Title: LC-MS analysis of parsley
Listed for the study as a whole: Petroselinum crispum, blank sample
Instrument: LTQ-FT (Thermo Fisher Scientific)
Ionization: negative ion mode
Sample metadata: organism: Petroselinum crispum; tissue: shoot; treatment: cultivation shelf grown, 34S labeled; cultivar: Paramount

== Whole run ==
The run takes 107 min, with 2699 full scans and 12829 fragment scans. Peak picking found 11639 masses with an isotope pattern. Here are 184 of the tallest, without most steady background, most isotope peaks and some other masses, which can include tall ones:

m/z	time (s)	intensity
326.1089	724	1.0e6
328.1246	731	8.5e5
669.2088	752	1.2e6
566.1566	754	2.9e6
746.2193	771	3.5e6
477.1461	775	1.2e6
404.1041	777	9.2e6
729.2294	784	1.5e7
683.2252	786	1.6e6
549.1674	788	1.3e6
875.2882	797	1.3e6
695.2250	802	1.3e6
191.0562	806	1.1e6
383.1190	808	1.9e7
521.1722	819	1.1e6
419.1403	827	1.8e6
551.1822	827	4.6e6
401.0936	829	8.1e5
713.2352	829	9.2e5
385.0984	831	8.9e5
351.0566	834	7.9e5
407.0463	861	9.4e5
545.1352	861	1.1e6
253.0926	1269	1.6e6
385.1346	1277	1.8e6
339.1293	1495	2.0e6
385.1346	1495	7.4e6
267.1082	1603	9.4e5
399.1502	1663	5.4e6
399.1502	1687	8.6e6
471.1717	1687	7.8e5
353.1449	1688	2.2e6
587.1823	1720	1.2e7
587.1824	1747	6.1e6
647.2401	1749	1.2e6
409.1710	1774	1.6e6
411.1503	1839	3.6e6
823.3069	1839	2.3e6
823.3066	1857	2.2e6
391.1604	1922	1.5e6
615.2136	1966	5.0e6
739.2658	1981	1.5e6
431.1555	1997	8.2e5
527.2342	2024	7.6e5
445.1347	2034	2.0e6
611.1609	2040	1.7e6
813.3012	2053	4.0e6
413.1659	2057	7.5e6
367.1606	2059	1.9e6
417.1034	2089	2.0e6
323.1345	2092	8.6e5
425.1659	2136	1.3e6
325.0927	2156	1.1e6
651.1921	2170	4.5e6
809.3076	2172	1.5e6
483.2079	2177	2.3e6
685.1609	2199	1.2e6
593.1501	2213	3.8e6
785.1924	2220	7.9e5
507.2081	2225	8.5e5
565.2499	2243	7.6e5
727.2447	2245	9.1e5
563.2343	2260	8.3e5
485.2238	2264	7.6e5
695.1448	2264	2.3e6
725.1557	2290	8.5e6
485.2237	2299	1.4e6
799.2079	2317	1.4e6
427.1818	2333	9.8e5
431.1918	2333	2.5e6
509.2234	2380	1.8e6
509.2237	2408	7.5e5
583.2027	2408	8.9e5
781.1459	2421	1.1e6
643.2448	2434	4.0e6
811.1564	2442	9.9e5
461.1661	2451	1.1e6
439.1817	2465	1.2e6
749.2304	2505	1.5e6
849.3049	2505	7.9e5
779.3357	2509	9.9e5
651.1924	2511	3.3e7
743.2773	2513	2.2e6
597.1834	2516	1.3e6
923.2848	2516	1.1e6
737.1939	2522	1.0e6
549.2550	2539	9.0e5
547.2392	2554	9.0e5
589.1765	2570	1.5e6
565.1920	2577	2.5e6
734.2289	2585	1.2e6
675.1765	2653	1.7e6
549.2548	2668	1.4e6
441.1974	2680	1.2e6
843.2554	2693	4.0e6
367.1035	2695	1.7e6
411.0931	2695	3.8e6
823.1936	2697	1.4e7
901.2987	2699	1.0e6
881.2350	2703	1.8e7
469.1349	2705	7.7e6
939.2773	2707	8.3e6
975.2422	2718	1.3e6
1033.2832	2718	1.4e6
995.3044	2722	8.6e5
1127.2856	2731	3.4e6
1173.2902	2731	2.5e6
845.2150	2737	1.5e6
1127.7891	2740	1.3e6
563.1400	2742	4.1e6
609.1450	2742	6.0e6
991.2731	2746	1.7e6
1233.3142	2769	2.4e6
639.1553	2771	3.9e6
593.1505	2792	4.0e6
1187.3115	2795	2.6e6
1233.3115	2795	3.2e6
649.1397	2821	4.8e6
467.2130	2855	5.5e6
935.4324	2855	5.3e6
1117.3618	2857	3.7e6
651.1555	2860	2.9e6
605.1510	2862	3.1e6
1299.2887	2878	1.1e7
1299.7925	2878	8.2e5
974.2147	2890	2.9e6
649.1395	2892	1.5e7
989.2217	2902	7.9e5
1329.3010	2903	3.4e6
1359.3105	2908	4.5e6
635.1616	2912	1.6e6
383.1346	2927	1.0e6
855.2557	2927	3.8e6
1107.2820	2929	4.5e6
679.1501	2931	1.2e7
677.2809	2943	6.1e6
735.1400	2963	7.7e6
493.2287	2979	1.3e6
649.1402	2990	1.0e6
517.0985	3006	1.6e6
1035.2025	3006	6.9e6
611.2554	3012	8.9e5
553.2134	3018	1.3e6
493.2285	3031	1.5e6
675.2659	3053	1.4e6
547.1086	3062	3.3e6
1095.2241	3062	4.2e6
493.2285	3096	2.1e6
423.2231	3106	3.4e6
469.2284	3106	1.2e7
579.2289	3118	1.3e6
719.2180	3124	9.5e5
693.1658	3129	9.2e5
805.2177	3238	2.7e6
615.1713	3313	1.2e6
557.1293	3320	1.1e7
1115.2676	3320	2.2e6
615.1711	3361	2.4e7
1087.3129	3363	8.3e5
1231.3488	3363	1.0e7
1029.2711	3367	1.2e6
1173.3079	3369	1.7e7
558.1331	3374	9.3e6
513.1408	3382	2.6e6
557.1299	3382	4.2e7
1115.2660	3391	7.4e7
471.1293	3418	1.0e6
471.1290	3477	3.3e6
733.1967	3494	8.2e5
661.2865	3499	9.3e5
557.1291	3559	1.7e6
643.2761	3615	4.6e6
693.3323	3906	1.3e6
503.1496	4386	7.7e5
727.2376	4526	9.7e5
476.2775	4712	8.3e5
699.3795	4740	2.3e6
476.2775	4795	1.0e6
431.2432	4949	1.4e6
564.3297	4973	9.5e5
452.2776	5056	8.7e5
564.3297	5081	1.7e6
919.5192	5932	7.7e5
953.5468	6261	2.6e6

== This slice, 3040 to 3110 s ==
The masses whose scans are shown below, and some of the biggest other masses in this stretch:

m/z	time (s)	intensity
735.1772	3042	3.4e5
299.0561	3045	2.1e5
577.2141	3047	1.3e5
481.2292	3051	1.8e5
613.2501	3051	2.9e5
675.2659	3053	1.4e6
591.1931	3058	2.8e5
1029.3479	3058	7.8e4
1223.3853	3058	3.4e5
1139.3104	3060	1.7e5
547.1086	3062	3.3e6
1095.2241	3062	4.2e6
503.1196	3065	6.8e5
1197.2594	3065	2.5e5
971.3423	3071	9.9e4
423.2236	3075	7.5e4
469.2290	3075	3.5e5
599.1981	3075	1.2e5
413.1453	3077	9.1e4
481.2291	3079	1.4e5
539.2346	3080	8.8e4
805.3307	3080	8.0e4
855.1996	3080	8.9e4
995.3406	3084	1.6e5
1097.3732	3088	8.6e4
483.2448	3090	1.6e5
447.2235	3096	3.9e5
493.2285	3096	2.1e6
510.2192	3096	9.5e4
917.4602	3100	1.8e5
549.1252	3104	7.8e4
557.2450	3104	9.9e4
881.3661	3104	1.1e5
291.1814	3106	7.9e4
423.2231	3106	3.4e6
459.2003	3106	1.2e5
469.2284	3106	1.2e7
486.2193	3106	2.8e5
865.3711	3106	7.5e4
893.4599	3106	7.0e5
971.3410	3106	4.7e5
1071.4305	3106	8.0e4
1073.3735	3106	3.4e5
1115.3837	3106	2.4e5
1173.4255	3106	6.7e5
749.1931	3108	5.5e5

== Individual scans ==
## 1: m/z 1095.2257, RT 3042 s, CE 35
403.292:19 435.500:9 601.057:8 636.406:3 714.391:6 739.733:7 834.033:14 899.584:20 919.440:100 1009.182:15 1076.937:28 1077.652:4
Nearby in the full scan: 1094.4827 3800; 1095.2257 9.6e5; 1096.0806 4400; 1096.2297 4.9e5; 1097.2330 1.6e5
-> Tentative composition C50H47O28-. This ion alone may not settle the call. Much of the strong signal is not assigned to this ion.

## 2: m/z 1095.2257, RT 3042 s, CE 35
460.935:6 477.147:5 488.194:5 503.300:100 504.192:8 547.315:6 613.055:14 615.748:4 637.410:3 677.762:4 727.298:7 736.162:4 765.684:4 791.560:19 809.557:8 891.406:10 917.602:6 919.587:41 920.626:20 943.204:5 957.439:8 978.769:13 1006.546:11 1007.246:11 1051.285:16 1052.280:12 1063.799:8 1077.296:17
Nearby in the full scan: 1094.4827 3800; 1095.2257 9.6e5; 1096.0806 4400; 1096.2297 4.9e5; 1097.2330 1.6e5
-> Peaks explained: 1007.246 C48H47O24-, 613.055 C20H21O22-, 477.147 C16H29O16-. Tentative composition C50H47O28-. Much of the strong signal is not assigned to this ion.

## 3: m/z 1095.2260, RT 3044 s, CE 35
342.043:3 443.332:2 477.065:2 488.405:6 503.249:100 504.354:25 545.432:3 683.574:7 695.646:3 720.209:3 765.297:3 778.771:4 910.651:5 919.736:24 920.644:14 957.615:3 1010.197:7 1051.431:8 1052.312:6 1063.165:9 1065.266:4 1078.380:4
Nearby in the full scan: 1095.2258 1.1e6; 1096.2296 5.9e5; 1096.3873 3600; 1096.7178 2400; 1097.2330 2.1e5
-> Tentative composition C50H47O28-.

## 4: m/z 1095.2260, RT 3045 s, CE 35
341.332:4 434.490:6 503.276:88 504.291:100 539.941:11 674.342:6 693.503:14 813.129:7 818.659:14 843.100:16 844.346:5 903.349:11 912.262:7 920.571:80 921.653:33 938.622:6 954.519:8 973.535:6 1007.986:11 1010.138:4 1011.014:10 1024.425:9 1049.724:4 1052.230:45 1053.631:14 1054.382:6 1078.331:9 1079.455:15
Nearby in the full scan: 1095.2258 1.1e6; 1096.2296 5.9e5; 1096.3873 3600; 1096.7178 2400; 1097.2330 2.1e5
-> Tentative composition C50H47O28-. Much of the strong signal is not assigned to this ion.

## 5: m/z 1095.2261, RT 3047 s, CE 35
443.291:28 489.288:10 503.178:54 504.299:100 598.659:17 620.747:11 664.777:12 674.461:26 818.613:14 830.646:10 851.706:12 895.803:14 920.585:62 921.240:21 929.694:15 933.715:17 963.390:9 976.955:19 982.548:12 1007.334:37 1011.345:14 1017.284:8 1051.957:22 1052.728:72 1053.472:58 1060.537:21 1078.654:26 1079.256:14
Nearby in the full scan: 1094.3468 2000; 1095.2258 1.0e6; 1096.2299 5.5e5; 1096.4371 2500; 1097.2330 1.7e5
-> Tentative composition C50H47O28-. Much of the strong signal is not assigned to this ion.

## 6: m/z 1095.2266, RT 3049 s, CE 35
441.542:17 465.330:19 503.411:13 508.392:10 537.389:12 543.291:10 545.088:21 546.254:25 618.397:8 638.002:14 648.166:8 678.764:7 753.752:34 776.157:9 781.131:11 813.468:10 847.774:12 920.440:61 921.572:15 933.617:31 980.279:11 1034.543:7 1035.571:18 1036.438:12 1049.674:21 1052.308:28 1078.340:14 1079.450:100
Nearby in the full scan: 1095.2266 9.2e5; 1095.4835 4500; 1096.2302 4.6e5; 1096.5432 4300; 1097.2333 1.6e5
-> Tentative composition C50H47O28-. This ion alone may not settle the call. Much of the strong signal is not assigned to this ion.

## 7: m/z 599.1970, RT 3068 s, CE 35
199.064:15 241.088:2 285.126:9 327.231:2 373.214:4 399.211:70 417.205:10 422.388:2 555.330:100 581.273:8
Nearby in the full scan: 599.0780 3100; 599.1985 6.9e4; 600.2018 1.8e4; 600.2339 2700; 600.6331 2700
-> Tentative composition C27H35O15-. This scan alone may not settle the call. Much of the strong signal is not assigned to this ion.

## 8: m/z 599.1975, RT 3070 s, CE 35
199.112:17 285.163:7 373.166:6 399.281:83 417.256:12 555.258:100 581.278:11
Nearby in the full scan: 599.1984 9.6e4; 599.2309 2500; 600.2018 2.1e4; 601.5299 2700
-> Tentative composition C27H35O15-. This scan alone may not settle the call. Much of the strong signal is not assigned to this ion.

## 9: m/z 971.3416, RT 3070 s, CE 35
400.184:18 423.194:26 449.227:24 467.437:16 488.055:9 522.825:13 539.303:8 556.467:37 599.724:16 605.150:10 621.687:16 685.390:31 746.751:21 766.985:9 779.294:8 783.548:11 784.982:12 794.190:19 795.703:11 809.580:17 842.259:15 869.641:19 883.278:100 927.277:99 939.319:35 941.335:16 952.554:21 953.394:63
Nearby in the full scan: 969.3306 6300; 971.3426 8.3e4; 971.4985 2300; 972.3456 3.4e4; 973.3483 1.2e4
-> Mass differences fit CH2O to 941.335, CH4O to 939.319.

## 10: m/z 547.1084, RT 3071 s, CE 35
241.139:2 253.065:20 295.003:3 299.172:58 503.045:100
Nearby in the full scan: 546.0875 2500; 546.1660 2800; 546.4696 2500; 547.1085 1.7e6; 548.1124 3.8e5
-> The ion is C25H23O14-. This scan alone may not settle the call.

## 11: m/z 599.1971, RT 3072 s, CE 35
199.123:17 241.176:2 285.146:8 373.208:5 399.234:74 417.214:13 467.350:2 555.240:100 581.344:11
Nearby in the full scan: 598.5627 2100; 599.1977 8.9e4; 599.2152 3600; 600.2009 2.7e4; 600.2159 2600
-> Tentative composition C27H35O15-. This scan alone may not settle the call. Much of the strong signal is not assigned to this ion.

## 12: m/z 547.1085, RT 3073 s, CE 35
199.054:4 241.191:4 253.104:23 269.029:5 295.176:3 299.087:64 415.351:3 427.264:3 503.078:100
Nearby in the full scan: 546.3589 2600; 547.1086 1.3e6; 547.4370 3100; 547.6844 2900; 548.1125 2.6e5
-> The ion is C25H23O14-. This scan alone may not settle the call. Much of the strong signal is not assigned to this ion.

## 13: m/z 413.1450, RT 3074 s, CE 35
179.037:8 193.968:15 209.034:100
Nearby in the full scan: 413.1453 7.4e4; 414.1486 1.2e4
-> Tentative composition C19H25O10-. This scan alone may not settle the call. Much of the strong signal is not assigned to this ion.

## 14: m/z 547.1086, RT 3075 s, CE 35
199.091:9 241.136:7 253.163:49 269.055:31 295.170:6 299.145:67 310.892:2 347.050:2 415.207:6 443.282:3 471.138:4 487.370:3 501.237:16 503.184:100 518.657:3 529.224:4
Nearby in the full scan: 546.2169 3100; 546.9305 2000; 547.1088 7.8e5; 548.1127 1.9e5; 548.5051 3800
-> The ion is C25H23O14-. This scan alone may not settle the call. Much of the strong signal is not assigned to this ion.

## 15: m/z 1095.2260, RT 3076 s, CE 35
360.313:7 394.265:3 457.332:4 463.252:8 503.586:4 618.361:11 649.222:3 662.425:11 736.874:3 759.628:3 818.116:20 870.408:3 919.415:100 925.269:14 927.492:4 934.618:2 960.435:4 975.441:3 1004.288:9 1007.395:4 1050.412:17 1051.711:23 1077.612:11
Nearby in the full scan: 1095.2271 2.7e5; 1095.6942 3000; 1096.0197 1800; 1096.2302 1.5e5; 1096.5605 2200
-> Tentative composition C50H47O28-. Much of the strong signal is not assigned to this ion.

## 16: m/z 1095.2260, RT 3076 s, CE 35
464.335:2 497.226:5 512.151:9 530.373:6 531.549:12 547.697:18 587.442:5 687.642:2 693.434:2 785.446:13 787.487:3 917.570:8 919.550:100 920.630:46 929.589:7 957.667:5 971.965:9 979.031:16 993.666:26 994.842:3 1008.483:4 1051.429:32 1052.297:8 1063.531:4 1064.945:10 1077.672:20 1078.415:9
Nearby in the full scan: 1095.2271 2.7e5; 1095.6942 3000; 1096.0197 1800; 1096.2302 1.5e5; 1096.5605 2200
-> Tentative composition C50H47O28-. Much of the strong signal is not assigned to this ion.

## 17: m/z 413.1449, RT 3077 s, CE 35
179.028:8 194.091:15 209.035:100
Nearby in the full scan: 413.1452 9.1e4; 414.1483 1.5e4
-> Tentative composition C19H25O10-. This scan alone may not settle the call. Much of the strong signal is not assigned to this ion.

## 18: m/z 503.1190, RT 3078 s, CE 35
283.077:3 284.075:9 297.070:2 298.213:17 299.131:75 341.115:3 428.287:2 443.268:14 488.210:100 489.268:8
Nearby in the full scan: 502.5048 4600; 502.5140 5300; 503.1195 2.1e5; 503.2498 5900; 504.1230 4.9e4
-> The ion is C24H23O12-. This scan alone may not settle the call. Much of the strong signal is not assigned to this ion.

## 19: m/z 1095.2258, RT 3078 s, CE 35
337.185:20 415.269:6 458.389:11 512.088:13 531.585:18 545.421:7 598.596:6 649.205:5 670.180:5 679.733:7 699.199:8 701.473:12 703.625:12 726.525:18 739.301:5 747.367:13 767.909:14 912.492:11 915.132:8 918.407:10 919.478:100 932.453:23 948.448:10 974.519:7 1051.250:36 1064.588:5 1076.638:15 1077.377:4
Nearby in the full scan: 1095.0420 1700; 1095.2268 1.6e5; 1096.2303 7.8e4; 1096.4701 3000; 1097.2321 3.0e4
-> Assigned ions: 915.132 C36H35O28-, 337.185 C15H29O8-. Tentative composition C50H47O28-. Much of the strong signal is not assigned to this ion.

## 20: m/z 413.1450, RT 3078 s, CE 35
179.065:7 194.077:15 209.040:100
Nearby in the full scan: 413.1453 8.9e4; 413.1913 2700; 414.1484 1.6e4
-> Tentative composition C19H25O10-. This scan alone may not settle the call.

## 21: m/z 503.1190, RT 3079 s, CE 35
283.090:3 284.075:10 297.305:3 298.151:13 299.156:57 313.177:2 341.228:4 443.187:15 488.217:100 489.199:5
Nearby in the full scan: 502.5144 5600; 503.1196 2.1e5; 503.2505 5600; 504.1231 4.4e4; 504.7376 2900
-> The ion is C24H23O12-. This scan alone may not settle the call. Much of the strong signal is not assigned to this ion.

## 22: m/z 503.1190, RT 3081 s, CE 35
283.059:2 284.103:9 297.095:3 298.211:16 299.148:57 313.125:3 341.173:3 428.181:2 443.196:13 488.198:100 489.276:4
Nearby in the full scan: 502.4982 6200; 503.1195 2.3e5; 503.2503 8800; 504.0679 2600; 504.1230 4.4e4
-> The ion is C24H23O12-. This scan alone may not settle the call. Much of the strong signal is not assigned to this ion.

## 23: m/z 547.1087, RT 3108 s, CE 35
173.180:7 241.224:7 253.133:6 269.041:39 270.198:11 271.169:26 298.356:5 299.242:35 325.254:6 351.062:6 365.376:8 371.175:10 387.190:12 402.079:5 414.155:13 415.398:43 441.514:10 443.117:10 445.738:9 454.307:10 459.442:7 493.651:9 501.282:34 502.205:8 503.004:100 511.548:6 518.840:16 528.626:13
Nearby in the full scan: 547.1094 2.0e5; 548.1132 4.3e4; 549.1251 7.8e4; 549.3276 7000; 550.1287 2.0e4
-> Tentative composition C25H23O14-. This scan alone may not settle the call. Much of the strong signal is not assigned to this ion.

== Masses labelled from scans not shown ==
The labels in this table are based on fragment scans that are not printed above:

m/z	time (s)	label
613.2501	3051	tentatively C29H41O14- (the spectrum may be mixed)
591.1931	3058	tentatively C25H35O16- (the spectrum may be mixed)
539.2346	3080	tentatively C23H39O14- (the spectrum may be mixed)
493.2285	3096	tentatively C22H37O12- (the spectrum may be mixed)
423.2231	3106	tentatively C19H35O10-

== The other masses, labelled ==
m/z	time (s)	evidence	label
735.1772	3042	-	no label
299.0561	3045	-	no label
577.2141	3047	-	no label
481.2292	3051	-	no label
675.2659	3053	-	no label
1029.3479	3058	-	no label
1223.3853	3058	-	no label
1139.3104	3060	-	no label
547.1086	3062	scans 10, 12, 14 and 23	probably C25H23O14-
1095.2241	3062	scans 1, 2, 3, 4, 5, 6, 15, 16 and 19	tentatively C50H47O28- (the spectrum may be mixed)
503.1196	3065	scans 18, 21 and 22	probably C24H23O12- (the spectrum may be mixed)
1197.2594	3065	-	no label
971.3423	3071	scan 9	no label
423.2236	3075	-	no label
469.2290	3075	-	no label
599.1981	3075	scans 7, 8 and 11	tentatively C27H35O15- (the spectrum may be mixed)
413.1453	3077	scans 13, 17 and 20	tentatively C19H25O10- (the spectrum may be mixed)
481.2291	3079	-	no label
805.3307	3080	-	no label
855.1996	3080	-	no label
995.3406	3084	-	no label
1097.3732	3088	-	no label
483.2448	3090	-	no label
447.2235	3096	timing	probably [M-H]- of the molecule that gives 493.2285 (tentatively C21H36O10)
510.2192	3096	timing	probably [M+NO3]- of the molecule that gives 493.2285 (tentatively C21H36O10)
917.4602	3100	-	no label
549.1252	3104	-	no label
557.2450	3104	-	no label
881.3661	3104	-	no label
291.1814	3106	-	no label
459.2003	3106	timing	probably [M+Cl]- of the molecule that gives 423.2231 (tentatively C19H36O10)
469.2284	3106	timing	probably [M+HCOO]- of the molecule that gives 423.2231 (tentatively C19H36O10)
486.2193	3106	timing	probably [M+NO3]- of the molecule that gives 423.2231 (tentatively C19H36O10)
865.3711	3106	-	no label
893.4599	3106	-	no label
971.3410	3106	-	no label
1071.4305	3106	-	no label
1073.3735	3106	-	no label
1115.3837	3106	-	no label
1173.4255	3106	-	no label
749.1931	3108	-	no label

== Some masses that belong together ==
- At 3096 s, 3 masses probably come from one molecule, C21H36O10: 493.2285 [M+HCOO]-, 447.2235 [M-H]- and 510.2192 [M+NO3]-.
- At 3106 s, 4 masses probably come from one molecule, C19H36O10: 423.2231 [M-H]-, 469.2284 [M+HCOO]-, 459.2003 [M+Cl]- and 486.2193 [M+NO3]-.